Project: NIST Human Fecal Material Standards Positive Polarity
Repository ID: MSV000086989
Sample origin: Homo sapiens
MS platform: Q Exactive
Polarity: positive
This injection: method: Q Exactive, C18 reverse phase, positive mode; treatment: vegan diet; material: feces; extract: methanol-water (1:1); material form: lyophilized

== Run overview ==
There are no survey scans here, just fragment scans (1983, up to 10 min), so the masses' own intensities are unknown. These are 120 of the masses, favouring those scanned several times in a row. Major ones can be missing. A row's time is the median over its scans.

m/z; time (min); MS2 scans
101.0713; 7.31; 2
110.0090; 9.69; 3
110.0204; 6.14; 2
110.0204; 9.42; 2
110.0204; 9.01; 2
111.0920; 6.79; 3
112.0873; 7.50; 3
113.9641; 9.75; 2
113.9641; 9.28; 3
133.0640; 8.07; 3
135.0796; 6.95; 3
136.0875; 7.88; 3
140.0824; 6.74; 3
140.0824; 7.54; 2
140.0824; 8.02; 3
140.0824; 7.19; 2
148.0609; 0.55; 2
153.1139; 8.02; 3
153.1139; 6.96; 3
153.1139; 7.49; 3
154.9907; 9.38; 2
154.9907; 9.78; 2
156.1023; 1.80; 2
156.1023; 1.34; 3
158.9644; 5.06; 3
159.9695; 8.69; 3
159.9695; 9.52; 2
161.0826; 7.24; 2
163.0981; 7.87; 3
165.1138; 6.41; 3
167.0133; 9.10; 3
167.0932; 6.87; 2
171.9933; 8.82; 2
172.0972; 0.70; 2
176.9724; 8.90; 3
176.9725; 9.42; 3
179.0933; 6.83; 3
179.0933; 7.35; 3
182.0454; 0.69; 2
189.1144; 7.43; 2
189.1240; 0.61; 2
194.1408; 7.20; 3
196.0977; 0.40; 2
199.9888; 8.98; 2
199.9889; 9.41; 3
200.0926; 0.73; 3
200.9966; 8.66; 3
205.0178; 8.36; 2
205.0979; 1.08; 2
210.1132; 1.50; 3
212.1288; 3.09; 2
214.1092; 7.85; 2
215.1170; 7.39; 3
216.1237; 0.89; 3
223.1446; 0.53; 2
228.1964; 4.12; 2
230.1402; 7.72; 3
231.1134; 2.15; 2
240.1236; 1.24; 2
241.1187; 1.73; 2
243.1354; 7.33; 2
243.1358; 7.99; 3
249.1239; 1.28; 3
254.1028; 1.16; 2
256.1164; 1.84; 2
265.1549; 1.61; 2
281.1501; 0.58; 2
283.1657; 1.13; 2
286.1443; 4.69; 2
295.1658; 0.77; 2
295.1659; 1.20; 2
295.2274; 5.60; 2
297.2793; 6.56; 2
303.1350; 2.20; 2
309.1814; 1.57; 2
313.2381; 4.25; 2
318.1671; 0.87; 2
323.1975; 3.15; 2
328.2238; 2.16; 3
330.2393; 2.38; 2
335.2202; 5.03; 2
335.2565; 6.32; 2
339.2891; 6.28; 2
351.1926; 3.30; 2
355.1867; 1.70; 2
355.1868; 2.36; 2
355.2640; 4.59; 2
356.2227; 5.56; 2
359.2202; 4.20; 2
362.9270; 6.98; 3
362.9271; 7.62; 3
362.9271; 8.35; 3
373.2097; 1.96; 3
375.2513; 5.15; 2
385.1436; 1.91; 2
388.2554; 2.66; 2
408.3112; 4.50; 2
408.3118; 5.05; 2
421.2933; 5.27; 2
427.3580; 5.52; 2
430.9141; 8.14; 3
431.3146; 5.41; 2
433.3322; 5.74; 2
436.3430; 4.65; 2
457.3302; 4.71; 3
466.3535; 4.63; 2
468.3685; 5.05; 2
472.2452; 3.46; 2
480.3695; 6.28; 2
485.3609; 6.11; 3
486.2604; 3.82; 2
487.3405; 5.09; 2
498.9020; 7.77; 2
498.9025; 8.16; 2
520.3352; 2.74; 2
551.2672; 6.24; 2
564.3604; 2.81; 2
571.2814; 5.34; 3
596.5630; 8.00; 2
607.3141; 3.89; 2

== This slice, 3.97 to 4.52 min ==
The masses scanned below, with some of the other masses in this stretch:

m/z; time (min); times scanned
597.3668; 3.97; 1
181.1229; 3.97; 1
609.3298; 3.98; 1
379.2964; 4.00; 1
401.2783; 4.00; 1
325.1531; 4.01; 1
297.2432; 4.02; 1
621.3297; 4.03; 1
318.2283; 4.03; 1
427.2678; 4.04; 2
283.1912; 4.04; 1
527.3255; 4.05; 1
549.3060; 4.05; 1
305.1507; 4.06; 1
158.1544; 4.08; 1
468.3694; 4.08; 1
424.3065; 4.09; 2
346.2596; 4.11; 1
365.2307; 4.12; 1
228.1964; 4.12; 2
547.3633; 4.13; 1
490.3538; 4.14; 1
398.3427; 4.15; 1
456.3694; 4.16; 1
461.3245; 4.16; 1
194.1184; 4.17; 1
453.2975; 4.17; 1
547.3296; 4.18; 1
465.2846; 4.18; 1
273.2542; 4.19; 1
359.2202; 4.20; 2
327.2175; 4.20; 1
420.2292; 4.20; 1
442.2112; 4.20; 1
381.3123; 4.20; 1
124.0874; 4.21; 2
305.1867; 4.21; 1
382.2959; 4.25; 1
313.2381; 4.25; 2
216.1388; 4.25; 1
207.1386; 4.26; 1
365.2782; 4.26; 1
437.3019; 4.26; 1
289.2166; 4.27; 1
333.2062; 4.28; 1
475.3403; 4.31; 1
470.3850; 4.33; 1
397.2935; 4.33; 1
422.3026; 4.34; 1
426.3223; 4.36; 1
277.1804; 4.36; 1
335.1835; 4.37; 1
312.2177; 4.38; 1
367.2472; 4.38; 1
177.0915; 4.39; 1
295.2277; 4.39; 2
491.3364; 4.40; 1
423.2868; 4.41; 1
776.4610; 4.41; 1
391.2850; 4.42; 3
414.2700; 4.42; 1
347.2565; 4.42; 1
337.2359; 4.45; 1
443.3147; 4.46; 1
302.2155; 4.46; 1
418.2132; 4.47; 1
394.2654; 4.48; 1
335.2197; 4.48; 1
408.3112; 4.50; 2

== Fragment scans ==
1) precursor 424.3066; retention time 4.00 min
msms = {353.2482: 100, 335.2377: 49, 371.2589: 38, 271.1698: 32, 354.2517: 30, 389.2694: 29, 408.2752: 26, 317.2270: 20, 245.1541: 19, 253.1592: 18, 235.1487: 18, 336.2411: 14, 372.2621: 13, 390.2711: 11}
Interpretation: Ion formula C24H42NO5+; adduct and structure open. Class: Steroids and steroid derivatives.
Peak formulas, by exact mass:
  335.2377 = C24H31O+
  353.2482 = C24H33O2+
  371.2589 = C24H35O3+ loss of 2 H2O + NH3
  389.2694 = C24H37O4+ loss of H2O + NH3
  408.2752 = C23H38NO5+ loss of CH4

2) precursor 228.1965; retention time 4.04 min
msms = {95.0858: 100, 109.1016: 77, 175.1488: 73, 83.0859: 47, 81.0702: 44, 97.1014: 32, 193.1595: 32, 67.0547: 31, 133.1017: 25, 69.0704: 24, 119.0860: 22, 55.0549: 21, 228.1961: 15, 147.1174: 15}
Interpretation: Ion formula C13H26NO2+; adduct and structure open. Class: Fatty Acyls.
Peak formulas, by exact mass:
  55.0549 = C4H7+
  67.0547 = C5H7+
  69.0704 = C5H9+
  81.0702 = C6H9+
  83.0859 = C6H11+
  95.0858 = C7H11+
  97.1014 = C7H13+
  109.1016 = C8H13+
  119.0860 = C9H11+
  133.1017 = C10H13+
  147.1174 = C11H15+
  175.1488 = C13H19+ loss of 2 H2O + NH3
  193.1595 = C13H21O+ loss of H2O + NH3
  228.1961 = precursor

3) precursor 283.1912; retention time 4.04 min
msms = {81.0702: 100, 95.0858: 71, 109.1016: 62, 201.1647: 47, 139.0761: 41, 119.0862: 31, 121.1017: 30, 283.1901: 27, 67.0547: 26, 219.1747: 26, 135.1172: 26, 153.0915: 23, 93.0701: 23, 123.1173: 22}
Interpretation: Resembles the [M+H]+ spectrum of Nephrosteranic acid (CCCCCCCCCCCC1OC(=O)C(C)C1C(=O)O, m/z 299.2217); the precursor differs by -CH4. 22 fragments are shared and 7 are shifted. Formula C16H26O4, [M+H]+. The link is tentative.
Peak formulas, by exact mass:
  67.0547 = C5H7+
  81.0702 = C6H9+
  93.0701 = C7H9+
  95.0858 = C7H11+
  109.1016 = C8H13+
  119.0862 = C9H11+
  121.1017 = C9H13+
  123.1173 = C9H15+
  135.1172 = C10H15+
  201.1647 = C15H21+
  219.1747 = C15H23O+ loss of CH2O2 + H2O
  283.1901 = precursor

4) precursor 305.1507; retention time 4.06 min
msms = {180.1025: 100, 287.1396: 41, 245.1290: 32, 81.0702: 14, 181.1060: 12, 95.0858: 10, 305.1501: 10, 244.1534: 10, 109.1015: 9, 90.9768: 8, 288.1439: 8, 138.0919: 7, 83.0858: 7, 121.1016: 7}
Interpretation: Ion C16H21N2O4+, likely [M+H]+ of C16H20N2O4; structure open.
Peak formulas, by exact mass:
  81.0702 = C6H9+
  83.0858 = C6H11+
  95.0858 = C7H11+
  109.1015 = C8H13+
  121.1016 = C9H13+
  138.0919 = C8H12NO+
  180.1025 = C10H14NO2+
  245.1290 = C14H17N2O2+ loss of C2H4O2
  287.1396 = C16H19N2O3+ loss of H2O
  305.1501 = precursor

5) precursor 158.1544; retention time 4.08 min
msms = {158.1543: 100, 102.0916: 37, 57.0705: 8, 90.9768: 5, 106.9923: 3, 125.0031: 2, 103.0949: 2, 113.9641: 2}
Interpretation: Ion formula C9H20NO+; adduct and structure open.
Peak formulas, by exact mass:
  57.0705 = C4H9+
  102.0916 = C5H12NO+ loss of C4H8
  158.1543 = precursor

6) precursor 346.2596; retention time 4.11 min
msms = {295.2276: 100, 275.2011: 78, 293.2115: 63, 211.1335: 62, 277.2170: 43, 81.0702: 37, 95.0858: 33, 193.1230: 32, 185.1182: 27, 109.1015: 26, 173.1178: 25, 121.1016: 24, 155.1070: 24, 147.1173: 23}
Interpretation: Ion C18H36NO5+, likely [M+NH4]+ of C18H32O5; structure open.
Peak formulas, by exact mass:
  81.0702 = C6H9+
  95.0858 = C7H11+
  109.1015 = C8H13+
  121.1016 = C9H13+
  147.1173 = C11H15+
  155.1070 = C9H15O2+
  173.1178 = C9H17O3+
  185.1182 = C10H17O3+
  275.2011 = C18H27O2+
  293.2115 = C18H29O3+ loss of 2 H2O + NH3

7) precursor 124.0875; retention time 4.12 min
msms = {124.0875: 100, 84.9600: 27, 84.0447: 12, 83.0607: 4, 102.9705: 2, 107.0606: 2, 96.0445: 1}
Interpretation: Ion formula probably C6H10N3+. May be an in-source fragment.

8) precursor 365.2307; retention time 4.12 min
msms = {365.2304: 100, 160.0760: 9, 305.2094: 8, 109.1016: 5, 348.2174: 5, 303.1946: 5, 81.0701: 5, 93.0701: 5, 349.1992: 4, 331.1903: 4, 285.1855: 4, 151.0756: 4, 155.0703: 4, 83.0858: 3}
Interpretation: Mass differences fit C2H4O2 to 305.2094. Fragments with one fitting formula: 109.1016 C8H13+, 93.0701 C7H9+, 83.0858 C6H11+, 81.0701 C6H9+.

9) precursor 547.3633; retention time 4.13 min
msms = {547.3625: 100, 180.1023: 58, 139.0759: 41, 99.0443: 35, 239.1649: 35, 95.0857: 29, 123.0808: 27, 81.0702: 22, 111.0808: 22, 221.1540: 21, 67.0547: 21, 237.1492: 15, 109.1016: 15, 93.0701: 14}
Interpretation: Fragments with one fitting formula: 139.0759 C8H11O2+, 123.0808 C8H11O+, 111.0808 C7H11O+, 109.1016 C8H13+, 99.0443 C5H7O2+, 95.0857 C7H11+, 93.0701 C7H9+, 81.0702 C6H9+, 67.0547 C5H7+.

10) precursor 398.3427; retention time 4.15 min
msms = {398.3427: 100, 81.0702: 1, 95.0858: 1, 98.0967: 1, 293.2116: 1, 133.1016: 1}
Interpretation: Ion C27H44NO+, likely [M+H]+ of C27H43NO; structure open. Class: Steroids and steroid derivatives.
Peak formulas, by exact mass:
  81.0702 = C6H9+
  95.0858 = C7H11+
  98.0967 = C6H12N+
  133.1016 = C10H13+
  398.3427 = precursor
Candidates for C27H43NO [M+H]+, with the chance of each:
  0.48 Solanidine, CC1CCC2C(C)C3C(CC4C5CC=C6CC(O)CCC6(C)C5CCC43C)N2C1
  0.07 5alpha-Solanidan-3-on, CC1CCC2C(C)C3C(CC4C5CCC6CC(=O)CCC6(C)C5CCC43C)N2C1
  0.45 other

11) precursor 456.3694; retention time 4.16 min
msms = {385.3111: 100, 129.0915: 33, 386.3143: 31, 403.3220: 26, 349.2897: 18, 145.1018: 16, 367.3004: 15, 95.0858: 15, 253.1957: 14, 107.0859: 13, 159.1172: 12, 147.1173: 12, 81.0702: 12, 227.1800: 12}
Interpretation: Tentatively CC(O)C(O)CCC(C)C1CCC2C3C(O)CC4CC(O)CCC4(C)C3CC(O)C12C or a related isomer (C26H46O5, [M+NH4]+). Class: Steroids and steroid derivatives.
Peak formulas, by exact mass:
  81.0702 = C6H9+
  95.0858 = C7H11+
  107.0859 = C8H11+
  129.0915 = C7H13O2+
  145.1018 = C11H13+
  147.1173 = C11H15+
  159.1172 = C12H15+
  227.1800 = C17H23+
  367.3004 = C26H39O+
  385.3111 = C26H41O2+
  403.3220 = C26H43O3+ loss of 2 H2O + NH3
Candidates for C26H46O5 [M+NH4]+, with the chance of each:
  0.22 CC(O)C(O)CCC(C)C1CCC2C3C(O)CC4CC(O)CCC4(C)C3CC(O)C12C
  0.13 CC(CCC(O)CCO)C1CCC2C3C(O)CC4CC(O)CCC4(C)C3CC(O)C12C
  0.65 other

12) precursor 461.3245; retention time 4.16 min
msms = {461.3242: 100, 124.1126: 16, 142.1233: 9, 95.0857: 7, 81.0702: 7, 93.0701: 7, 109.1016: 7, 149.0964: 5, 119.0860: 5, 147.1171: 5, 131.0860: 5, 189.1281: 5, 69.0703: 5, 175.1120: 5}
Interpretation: Appears at about the same time as scan 11, and together they fit one molecule, C26H46O5, as [M+NH4]+ there and [M+Na]+ here. The ion is then C26H46NaO5+.
Peak formulas, by exact mass:
  69.0703 = C5H9+
  81.0702 = C6H9+
  93.0701 = C7H9+
  95.0857 = C7H11+
  109.1016 = C8H13+
  119.0860 = C9H11+
  131.0860 = C10H11+
  147.1171 = C11H15+
  149.0964 = C10H13O+
  175.1120 = C12H15O+
  189.1281 = C13H17O+
  461.3242 = precursor

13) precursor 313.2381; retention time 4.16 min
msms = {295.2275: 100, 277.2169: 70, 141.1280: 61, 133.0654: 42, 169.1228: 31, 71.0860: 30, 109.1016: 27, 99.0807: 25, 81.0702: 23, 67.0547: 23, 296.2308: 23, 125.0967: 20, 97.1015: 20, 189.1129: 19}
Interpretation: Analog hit: FA 18:1;O2 | [M+H-H2O]+ | delta +15.9949 | +O. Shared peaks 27, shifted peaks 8. Ion formula C18H33O4+. The link is tentative.
Peak formulas, by exact mass:
  67.0547 = C5H7+
  71.0860 = C5H11+
  81.0702 = C6H9+
  97.1015 = C7H13+
  99.0807 = C6H11O+
  109.1016 = C8H13+
  125.0967 = C8H13O+
  169.1228 = C10H17O2+
  277.2169 = C18H29O2+ loss of 2 H2O
  295.2275 = C18H31O3+ loss of H2O

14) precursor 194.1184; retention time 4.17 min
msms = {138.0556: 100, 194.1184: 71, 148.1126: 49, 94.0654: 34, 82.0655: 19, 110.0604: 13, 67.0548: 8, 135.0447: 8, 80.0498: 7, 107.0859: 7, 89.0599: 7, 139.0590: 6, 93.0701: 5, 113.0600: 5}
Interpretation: Ion C11H16NO2+, likely [M+H]+ of C11H15NO2; structure open.
Peak formulas, by exact mass:
  67.0548 = C5H7+
  80.0498 = C5H6N+
  82.0655 = C5H8N+
  93.0701 = C7H9+
  94.0654 = C6H8N+
  107.0859 = C8H11+ loss of C3H5NO2
  110.0604 = C6H8NO+ loss of C5H8O
  113.0600 = C6H9O2+ loss of C5H7N
  135.0447 = C8H7O2+ loss of C3H9N
  138.0556 = C7H8NO2+ loss of C4H8
  148.1126 = C10H14N+ loss of CH2O2
  194.1184 = precursor

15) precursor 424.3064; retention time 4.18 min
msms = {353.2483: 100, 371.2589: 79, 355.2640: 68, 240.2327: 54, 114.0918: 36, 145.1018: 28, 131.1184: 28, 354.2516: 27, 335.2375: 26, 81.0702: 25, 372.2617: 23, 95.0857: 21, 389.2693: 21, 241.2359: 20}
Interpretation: Mass differences fit H2O + NH3 to 389.2693. Tentative formulas, best first: C24H42NO5+, score 0.57. If C24H42NO5+: fragment formulas: 389.2693 C24H37O4+, 371.2589 C24H35O3+, 353.2483 C24H33O2+, 335.2375 C24H31O+, 240.2327 C15H30NO+, 145.1018 C11H13+, 95.0857 C7H11+, 81.0702 C6H9+.

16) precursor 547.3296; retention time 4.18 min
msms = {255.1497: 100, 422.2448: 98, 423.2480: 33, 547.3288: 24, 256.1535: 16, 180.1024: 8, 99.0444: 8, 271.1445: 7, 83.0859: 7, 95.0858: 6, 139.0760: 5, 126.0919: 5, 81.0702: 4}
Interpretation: Ion C32H43N4O4+, likely [M+H]+ of C32H42N4O4; structure open. Class: Tetrapyrroles and derivatives. This scan alone may not settle the call.
Peak formulas, by exact mass:
  81.0702 = C6H9+
  83.0859 = C6H11+
  95.0858 = C7H11+
  99.0444 = C5H7O2+
  126.0919 = C7H12NO+
  139.0760 = C8H11O2+
  180.1024 = C10H14NO2+
  255.1497 = C16H19N2O+
  271.1445 = C16H19N2O2+
  422.2448 = C25H32N3O3+
  547.3288 = precursor

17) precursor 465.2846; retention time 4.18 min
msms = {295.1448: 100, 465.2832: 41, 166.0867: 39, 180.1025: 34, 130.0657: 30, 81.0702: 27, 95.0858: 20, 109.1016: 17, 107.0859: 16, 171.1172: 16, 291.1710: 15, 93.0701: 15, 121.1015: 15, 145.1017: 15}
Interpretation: Fragments with one fitting formula: 171.1172 C13H15+, 166.0867 C9H12NO2+, 145.1017 C11H13+, 130.0657 C9H8N+, 121.1015 C9H13+, 109.1016 C8H13+, 107.0859 C8H11+, 95.0858 C7H11+, 93.0701 C7H9+, 81.0702 C6H9+.

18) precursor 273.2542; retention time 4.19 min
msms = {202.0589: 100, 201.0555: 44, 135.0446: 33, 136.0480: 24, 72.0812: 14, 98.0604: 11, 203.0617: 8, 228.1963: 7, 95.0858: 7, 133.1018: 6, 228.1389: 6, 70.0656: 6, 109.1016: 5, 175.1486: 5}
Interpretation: Ion formula probably C15H33N2O2+. This scan alone may not settle the call. Much of the strong signal is not assigned to this ion.

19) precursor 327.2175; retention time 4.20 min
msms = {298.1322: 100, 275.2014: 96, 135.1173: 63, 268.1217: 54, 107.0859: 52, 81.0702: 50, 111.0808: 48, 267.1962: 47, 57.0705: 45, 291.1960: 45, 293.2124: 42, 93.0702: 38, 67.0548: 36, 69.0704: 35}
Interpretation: Ion formula C18H31O5+; adduct and structure open. This scan alone may not settle the call.
Peak formulas, by exact mass:
  57.0705 = C4H9+
  67.0548 = C5H7+
  69.0704 = C5H9+
  81.0702 = C6H9+
  93.0702 = C7H9+
  107.0859 = C8H11+
  111.0808 = C7H11O+
  135.1173 = C10H15+
  267.1962 = C16H27O3+ loss of C2H4O2
  291.1960 = C18H27O3+ loss of 2 H2O

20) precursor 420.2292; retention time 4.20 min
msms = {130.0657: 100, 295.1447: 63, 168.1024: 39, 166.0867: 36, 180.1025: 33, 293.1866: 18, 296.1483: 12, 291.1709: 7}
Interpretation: Ion C25H30N3O3+, likely [M+H]+ of C25H29N3O3; structure open. This ion alone may not settle the call.
Peak formulas, by exact mass:
  130.0657 = C9H8N+
  166.0867 = C9H12NO2+
  168.1024 = C9H14NO2+
  180.1025 = C10H14NO2+
  291.1709 = C16H23N2O3+
  293.1866 = C16H25N2O3+
  295.1447 = C18H19N2O2+

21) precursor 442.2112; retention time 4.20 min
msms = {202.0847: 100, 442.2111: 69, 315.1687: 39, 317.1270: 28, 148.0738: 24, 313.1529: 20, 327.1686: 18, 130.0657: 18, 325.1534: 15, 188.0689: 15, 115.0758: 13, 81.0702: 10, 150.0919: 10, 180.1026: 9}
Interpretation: Comes out with scan 20, and together they fit one molecule, C25H29N3O3, as [M+H]+ there and [M+Na]+ here. That would make the ion C25H29N3NaO3+.
Peak formulas, by exact mass:
  81.0702 = C6H9+
  115.0758 = C6H11O2+
  130.0657 = C9H8N+
  148.0738 = C7H11NNaO+
  150.0919 = C9H12NO+
  180.1026 = C10H14NO2+
  188.0689 = C9H11NNaO2+
  202.0847 = C10H13NNaO2+
  313.1529 = C16H22N2NaO3+
  315.1687 = C16H24N2NaO3+
  317.1270 = C18H18N2NaO2+
  325.1534 = C17H22N2NaO3+
  327.1686 = C17H24N2NaO3+
  442.2111 = precursor

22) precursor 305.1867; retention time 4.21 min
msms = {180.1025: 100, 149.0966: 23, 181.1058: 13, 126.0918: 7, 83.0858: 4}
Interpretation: Ion formula probably C17H25N2O3+. This ion alone may not settle the call.
Peak formulas, by exact mass:
  83.0858 = C6H11+
  126.0918 = C7H12NO+
  149.0966 = C10H13O+
  180.1025 = C10H14NO2+

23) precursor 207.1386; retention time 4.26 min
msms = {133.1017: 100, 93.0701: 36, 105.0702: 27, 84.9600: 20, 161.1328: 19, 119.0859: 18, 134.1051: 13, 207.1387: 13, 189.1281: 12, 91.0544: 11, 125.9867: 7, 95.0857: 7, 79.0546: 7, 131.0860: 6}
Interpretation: Ion formula C13H19O2+; adduct and structure open.
Peak formulas, by exact mass:
  79.0546 = C6H7+
  91.0544 = C7H7+
  93.0701 = C7H9+
  95.0857 = C7H11+
  105.0702 = C8H9+
  119.0859 = C9H11+ loss of C4H8O2
  131.0860 = C10H11+ loss of C3H8O2
  133.1017 = C10H13+ loss of C3H6O2
  161.1328 = C12H17+ loss of CH2O2
  189.1281 = C13H17O+ loss of H2O
  207.1387 = precursor

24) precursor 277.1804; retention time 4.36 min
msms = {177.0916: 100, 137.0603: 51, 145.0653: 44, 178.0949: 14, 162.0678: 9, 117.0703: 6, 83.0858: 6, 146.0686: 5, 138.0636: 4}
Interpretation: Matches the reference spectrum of 6-Gingerol. Formula C17H26O4, ion [M+H-H2O]+, structure CCCCCC(O)CC(=O)CCc1ccc(O)c(OC)c1. Class: Benzenoids / Phenols.
Peak formulas, by exact mass:
  83.0858 = C6H11+
  117.0703 = C9H9+
  137.0603 = C8H9O2+
  145.0653 = C10H9O+
  177.0916 = C11H13O2+

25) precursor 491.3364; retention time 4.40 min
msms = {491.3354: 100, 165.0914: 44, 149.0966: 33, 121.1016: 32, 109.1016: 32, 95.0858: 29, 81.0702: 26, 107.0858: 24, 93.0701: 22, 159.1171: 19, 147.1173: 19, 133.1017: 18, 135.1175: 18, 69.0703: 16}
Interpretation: Ion formula C29H47O6+; adduct and structure open. This ion alone may not settle the call.
Peak formulas, by exact mass:
  69.0703 = C5H9+
  81.0702 = C6H9+
  93.0701 = C7H9+
  95.0858 = C7H11+
  107.0858 = C8H11+
  109.1016 = C8H13+
  121.1016 = C9H13+
  133.1017 = C10H13+
  135.1175 = C10H15+
  147.1173 = C11H15+
  149.0966 = C10H13O+
  159.1171 = C12H15+
  165.0914 = C10H13O2+
  491.3354 = precursor

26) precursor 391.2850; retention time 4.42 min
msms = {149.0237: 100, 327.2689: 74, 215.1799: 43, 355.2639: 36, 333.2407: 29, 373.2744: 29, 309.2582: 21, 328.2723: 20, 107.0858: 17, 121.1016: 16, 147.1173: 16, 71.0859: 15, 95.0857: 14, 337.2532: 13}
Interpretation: Ion formula C24H39O4+; adduct and structure open. Class: Steroids and steroid derivatives.
Peak formulas, by exact mass:
  71.0859 = C5H11+
  95.0857 = C7H11+
  107.0858 = C8H11+
  121.1016 = C9H13+
  147.1173 = C11H15+
  149.0237 = C8H5O3+
  215.1799 = C16H23+
  309.2582 = C23H33+
  327.2689 = C23H35O+ loss of CH2O2 + H2O
  337.2532 = C24H33O+ loss of 3 H2O
  355.2639 = C24H35O2+ loss of 2 H2O
  373.2744 = C24H37O3+ loss of H2O

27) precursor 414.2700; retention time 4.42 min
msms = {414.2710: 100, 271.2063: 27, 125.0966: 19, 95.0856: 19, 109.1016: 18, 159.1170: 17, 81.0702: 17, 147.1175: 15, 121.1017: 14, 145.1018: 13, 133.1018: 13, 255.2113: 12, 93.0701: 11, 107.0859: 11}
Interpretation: Fragments with one fitting formula: 159.1170 C12H15+, 147.1175 C11H15+, 145.1018 C11H13+, 133.1018 C10H13+, 125.0966 C8H13O+, 121.1017 C9H13+, 109.1016 C8H13+, 107.0859 C8H11+, 95.0856 C7H11+, 93.0701 C7H9+, 81.0702 C6H9+.

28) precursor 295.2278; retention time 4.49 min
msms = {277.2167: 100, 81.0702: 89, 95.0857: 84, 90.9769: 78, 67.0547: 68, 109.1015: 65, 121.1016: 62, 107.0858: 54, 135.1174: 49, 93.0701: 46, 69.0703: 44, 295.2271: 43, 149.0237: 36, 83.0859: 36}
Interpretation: Ion formula C18H31O3+; adduct and structure open.
Peak formulas, by exact mass:
  67.0547 = C5H7+
  69.0703 = C5H9+
  81.0702 = C6H9+
  83.0859 = C6H11+
  93.0701 = C7H9+
  95.0857 = C7H11+
  107.0858 = C8H11+
  109.1015 = C8H13+
  121.1016 = C9H13+
  135.1174 = C10H15+
  277.2167 = C18H29O2+ loss of H2O
  295.2271 = precursor

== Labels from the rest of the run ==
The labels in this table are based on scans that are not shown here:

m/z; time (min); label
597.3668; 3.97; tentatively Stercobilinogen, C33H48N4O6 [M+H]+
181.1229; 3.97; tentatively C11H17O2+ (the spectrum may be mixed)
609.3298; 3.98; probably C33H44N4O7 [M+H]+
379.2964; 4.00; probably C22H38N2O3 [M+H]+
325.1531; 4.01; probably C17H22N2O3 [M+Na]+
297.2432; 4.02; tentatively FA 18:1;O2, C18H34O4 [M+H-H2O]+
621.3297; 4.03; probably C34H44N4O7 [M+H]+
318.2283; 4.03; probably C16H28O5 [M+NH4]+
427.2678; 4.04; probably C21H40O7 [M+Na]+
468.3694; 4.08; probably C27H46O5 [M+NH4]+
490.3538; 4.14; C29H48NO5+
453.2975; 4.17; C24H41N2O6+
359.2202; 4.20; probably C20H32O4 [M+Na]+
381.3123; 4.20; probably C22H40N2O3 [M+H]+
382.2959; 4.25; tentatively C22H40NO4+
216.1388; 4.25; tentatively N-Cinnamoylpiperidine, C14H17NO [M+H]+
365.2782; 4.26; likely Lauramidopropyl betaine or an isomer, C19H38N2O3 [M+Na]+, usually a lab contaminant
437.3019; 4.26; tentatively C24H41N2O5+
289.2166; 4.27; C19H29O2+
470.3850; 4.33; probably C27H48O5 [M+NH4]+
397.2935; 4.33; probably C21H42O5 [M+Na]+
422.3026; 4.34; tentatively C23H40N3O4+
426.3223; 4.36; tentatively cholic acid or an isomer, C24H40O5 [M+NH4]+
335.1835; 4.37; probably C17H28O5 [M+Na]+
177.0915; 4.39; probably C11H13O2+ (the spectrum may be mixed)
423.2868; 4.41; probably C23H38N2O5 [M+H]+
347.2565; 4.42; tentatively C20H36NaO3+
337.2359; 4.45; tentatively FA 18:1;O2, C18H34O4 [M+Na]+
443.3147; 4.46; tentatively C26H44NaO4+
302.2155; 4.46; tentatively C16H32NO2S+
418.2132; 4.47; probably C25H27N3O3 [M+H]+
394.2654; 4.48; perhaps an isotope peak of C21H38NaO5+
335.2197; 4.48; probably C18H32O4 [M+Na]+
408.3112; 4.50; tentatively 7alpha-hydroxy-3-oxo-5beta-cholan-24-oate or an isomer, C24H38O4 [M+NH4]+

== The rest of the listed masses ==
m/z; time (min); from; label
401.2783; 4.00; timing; probably [M+Na]+ of the molecule that gives 379.2964 (C22H38N2O3)
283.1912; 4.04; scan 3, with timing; probably [M+H-H2O]+ of the molecule that gives 318.2283 (C16H28O5)
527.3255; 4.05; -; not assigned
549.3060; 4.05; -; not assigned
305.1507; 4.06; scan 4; probably C16H20N2O4 [M+H]+
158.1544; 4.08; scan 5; C9H20NO+
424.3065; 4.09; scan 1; C24H42NO5+
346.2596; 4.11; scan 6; probably C18H32O5 [M+NH4]+
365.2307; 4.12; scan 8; not assigned
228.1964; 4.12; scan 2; C13H26NO2+
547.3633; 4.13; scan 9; not assigned
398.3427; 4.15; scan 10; probably C27H43NO [M+H]+
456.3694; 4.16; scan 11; tentatively CC(O)C(O)CCC(C)C1CCC2C3C(O)CC4CC(O)CCC4(C)C3CC(O)C12C or an isomer, C26H46O5 [M+NH4]+
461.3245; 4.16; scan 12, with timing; probably [M+Na]+ of the molecule that gives 456.3694 (C26H46O5)
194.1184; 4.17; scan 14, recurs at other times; probably C11H15NO2 [M+H]+ (perhaps background, or a peak's tail)
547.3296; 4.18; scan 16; probably C32H42N4O4 [M+H]+
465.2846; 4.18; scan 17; not assigned
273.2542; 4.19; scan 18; tentatively C15H33N2O2+ (the spectrum may be mixed)
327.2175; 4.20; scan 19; probably C18H31O5+
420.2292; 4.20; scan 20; probably C25H29N3O3 [M+H]+
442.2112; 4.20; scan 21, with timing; probably [M+Na]+ of the molecule that gives 420.2292 (C25H29N3O3)
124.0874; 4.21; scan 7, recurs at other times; tentatively C6H10N3+ (perhaps background, or a peak's tail)
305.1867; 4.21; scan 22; tentatively C17H25N2O3+
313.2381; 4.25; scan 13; C18H33O4+
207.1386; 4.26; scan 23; C13H19O2+
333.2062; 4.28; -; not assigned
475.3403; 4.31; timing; probably [M+Na]+ of the molecule that gives 470.3850 (C27H48O5)
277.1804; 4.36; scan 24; putatively 6-Gingerol, C17H26O4 [M+H-H2O]+
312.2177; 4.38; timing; probably [M+NH4]+ of the molecule that gives 277.1804 (putatively 6-Gingerol)
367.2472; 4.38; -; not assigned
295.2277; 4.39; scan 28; C18H31O3+
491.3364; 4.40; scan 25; probably C29H47O6+
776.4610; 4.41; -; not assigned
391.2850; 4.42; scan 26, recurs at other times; C24H39O4+ (perhaps background, or a peak's tail)
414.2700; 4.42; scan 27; not assigned

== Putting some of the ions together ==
- At 4.00 min, 2 masses probably come from one molecule, C22H38N2O3: 379.2964 [M+H]+ and 401.2783 [M+Na]+.
- At 4.03 min, 2 masses probably come from one molecule, C16H28O5: 318.2283 [M+NH4]+ and 283.1912 [M+H-H2O]+.
- At 4.16 min, 2 masses probably come from one molecule, tentatively CC(O)C(O)CCC(C)C1CCC2C3C(O)CC4CC(O)CCC4(C)C3CC(O)C12C or an isomer (C26H46O5): 456.3694 [M+NH4]+ and 461.3245 [M+Na]+.
- At 4.20 min, 2 masses probably come from one molecule, C25H29N3O3: 420.2292 [M+H]+ and 442.2112 [M+Na]+.
- At 4.33 min, 2 masses probably come from one molecule, C27H48O5: 470.3850 [M+NH4]+ and 475.3403 [M+Na]+.
- At 4.36 min, 2 masses probably come from one molecule, putatively 6-Gingerol (C17H26O4): 277.1804 [M+H-H2O]+ and 312.2177 [M+NH4]+.